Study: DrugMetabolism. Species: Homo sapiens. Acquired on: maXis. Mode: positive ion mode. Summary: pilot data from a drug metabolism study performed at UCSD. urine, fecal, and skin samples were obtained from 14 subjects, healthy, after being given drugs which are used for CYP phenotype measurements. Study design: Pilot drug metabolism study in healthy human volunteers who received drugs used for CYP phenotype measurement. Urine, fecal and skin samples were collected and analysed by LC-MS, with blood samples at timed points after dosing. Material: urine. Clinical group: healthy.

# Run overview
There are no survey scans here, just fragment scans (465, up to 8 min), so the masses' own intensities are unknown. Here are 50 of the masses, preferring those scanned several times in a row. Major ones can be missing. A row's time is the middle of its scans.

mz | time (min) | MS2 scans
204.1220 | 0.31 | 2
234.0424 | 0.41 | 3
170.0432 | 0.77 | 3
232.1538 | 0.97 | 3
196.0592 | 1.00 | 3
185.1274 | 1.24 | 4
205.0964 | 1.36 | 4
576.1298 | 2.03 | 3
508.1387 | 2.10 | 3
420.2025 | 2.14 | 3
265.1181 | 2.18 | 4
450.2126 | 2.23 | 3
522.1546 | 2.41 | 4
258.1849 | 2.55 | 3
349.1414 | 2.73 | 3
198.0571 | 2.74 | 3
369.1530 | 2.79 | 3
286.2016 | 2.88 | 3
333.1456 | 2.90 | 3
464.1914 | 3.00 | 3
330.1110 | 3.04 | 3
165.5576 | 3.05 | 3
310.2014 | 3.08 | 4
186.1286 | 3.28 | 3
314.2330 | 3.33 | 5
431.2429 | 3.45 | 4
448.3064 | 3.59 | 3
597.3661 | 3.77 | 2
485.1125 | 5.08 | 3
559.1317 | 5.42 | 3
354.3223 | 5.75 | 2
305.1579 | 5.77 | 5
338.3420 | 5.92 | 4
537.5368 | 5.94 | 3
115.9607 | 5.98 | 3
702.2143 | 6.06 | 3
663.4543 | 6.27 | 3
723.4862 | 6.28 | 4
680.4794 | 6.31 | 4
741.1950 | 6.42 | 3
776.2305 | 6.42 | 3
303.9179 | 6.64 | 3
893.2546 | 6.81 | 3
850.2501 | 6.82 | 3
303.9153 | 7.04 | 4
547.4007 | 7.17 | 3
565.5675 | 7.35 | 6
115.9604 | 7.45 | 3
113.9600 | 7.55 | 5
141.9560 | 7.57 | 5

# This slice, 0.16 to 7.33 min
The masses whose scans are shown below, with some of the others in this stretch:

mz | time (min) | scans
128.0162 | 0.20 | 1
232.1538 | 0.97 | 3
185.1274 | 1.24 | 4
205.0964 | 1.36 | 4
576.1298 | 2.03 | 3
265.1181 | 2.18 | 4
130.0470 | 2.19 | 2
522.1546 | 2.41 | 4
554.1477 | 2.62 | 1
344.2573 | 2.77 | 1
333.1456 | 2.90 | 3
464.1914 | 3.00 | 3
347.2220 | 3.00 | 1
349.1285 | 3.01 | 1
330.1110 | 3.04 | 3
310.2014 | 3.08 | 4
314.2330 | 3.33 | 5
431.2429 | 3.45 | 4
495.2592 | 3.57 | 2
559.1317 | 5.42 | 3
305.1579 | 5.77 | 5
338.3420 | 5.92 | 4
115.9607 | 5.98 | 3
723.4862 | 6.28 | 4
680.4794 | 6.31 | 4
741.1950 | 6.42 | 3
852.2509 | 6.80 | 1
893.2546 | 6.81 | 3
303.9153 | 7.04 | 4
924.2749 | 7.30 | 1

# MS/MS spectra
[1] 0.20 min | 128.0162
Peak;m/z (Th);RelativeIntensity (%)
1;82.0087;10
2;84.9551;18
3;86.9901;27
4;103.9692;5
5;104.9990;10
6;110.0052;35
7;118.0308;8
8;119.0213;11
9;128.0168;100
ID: Ion formula C5H6NOS+; adduct and structure open. (p = 1.00).
Peaks: m/z 86.9901 C3H3OS+ (C2H3N lost); m/z 110.0052 C5H4NS+ (H2O lost); m/z 128.0168 C5H6NOS+ (precursor)

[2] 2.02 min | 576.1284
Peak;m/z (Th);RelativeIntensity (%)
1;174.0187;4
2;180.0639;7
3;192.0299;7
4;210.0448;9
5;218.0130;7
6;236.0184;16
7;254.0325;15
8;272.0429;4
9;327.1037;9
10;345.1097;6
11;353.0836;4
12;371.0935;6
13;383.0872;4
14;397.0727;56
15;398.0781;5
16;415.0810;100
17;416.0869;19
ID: Tentative formulas, best first: C33H22NO9+, score 0.16. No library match.

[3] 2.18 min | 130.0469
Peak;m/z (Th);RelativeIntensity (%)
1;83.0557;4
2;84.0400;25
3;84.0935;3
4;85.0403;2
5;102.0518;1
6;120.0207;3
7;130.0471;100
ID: Precursor loses CH2O2 to 84.0400. No confident formula. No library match.

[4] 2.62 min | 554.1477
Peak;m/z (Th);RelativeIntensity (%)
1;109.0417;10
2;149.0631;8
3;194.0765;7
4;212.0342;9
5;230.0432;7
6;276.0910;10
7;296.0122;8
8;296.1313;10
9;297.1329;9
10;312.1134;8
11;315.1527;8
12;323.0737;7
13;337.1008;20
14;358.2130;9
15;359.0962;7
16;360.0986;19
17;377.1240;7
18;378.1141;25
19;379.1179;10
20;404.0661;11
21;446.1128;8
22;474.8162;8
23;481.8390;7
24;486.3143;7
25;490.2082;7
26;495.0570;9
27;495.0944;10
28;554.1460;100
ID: Ion formula probably C23H28N3O11S+. (p = 0.73). Likely class: Benzimidazoles. This scan alone may not settle the call.
Peaks: m/z 109.0417 C2H9N2OS+; m/z 149.0631 C6H13O2S+; m/z 194.0765 C5H12N3O5+; m/z 358.2130 C20H28N3O3+ (C3O8S lost); m/z 495.0944 C22H23O11S+ (CH5N3 lost); m/z 554.1460 C23H28N3O11S+ (precursor)

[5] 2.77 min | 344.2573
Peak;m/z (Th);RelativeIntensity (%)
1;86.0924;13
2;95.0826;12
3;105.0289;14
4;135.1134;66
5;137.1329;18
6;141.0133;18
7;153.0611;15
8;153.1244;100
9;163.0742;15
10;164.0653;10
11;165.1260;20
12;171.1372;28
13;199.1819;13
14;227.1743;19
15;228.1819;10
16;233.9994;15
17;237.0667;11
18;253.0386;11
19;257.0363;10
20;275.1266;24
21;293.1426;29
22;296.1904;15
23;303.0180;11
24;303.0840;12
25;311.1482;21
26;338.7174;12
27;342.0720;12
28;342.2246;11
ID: C17H34N3O4+; most likely C17H33N3O4 as [M+H]+. No structure assigned. This scan alone may not settle the call. (p = 0.73).
Chance of each structure for C17H33N3O4 [M+H]+: Leu-Leu-Val, CC(C)CC(N)C(=O)NC(CC(C)C)C(=O)NC(C(=O)O)C(C)C (0.17); Ile-Ile-Val, CCC(C)C(N)C(=O)NC(C(=O)NC(C(=O)O)C(C)C)C(C)CC (0.07); Leu-Ile-Val, CCC(C)C(NC(=O)C(N)CC(C)C)C(=O)NC(C(=O)O)C(C)C (0.05); Ile-Leu-Val, CCC(C)C(N)C(=O)NC(CC(C)C)C(=O)NC(C(=O)O)C(C)C (0.04); something else (0.67)
Peaks: m/z 105.0289 C2H5N2O3+; m/z 135.1134 C5H15N2O2+; m/z 137.1329 C10H17+; m/z 163.0742 C10H11O2+; m/z 164.0653 C4H10N3O4+ (C13H24 lost); m/z 165.1260 C11H17O+ (C6H17N3O3 lost); m/z 171.1372 C10H19O2+ (C7H15N3O2 lost); m/z 227.1743 C12H23N2O2+ (C5H11NO2 lost)

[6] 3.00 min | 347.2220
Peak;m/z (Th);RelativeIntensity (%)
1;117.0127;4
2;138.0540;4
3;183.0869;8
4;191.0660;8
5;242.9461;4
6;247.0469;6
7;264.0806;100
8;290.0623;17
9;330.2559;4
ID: Ion formula probably C21H31O4+. This scan alone may not settle the call. Some main peaks are unassigned, so the spectrum may be mixed.

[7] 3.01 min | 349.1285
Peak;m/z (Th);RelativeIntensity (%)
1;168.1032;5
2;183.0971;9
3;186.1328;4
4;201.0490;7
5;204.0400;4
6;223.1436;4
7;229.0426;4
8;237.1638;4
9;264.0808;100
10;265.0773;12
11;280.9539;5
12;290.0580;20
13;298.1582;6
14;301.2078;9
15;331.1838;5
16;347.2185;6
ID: Tentatively Torasemide, Cc1cccc(Nc2ccncc2S(=O)(=O)NC(=O)NC(C)C)c1 (C16H20N4O3S, [M+H]+). This scan alone may not settle the call. (p = 0.53).
Chance of each structure for C16H20N4O3S [M+H]+: Torasemide, Cc1cccc(Nc2ccncc2S(=O)(=O)NC(=O)NC(C)C)c1 (0.53); Cc1ccccc1Nc1ccncc1S(=O)(=O)NC(=O)NC(C)C (0.03); something else (0.44)
Peaks: m/z 201.0490 C11H9N2S+ (C5H12N2O3 lost); m/z 204.0400 C9H6N3O3+ (C7H15NS lost); m/z 223.1436 C12H19N2O2+ (C4H2N2OS lost); m/z 229.0426 C12H9N2OS+ (C4H12N2O2 lost); m/z 264.0808 C12H14N3O2S+ (C4H7NO lost); m/z 290.0580 C13H12N3O3S+ (C3H9N lost)

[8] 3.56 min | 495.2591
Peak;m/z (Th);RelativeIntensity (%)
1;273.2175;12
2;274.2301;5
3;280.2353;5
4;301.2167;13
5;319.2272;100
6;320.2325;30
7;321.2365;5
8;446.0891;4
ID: Ion formula probably C26H39O9+. (p = 0.65).
Chance of each structure for C26H38O9 [M+H]+: CC12CCC3C(CCC4C(C)(C(=O)OC5OC(C(=O)O)C(O)C(O)C5O)CCCC34C)(CC1=O)C2 (in silico) (0.13); something else (0.87)
Peaks: m/z 273.2175 C19H29O+; m/z 301.2167 C20H29O2+ (C6H10O7 lost); m/z 319.2272 C20H31O3+ (C6H8O6 lost)

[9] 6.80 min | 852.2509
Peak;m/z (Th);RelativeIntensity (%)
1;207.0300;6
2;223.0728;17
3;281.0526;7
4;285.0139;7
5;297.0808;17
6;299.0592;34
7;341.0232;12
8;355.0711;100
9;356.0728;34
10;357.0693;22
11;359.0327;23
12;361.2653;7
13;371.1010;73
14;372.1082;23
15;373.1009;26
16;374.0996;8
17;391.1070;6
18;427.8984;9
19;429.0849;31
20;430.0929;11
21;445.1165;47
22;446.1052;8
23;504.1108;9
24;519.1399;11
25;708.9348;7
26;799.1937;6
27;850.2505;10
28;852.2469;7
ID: Reads as siloxane background ion. (p = 0.95)

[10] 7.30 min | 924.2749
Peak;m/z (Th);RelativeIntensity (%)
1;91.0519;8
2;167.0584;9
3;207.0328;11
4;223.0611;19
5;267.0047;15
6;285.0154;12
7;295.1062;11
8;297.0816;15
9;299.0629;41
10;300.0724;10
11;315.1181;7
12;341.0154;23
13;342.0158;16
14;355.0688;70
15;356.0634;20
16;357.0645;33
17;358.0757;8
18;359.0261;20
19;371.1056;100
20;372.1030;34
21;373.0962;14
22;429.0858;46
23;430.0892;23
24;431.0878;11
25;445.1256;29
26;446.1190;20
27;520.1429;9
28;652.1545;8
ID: Reads as siloxane background ion. This scan alone may not settle the call. (p = 0.93)

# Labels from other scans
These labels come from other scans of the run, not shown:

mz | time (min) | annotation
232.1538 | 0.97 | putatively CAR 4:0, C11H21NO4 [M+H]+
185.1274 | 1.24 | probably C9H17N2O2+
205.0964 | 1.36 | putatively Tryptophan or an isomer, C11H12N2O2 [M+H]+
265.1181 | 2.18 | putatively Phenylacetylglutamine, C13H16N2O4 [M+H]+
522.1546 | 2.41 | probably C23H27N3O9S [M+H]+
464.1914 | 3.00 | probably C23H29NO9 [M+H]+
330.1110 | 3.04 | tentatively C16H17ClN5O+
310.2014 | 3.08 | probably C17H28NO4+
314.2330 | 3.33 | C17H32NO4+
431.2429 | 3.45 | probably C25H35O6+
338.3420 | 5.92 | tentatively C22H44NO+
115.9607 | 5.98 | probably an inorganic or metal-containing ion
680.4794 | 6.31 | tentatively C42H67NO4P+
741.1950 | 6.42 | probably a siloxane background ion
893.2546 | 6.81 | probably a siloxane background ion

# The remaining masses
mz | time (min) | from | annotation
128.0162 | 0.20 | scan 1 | C5H6NOS+
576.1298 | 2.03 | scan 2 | unknown
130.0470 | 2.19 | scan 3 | unknown
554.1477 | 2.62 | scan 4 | tentatively C23H28N3O11S+
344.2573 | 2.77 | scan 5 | probably C17H33N3O4 [M+H]+
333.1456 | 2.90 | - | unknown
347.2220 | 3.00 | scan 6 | tentatively C21H31O4+ (the spectrum may be mixed)
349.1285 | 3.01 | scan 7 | tentatively Torasemide, C16H20N4O3S [M+H]+
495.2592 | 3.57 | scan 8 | tentatively C26H39O9+
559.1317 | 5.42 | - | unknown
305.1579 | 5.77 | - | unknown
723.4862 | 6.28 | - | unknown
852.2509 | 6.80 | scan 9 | probably a siloxane background ion
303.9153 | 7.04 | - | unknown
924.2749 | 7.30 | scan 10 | probably a siloxane background ion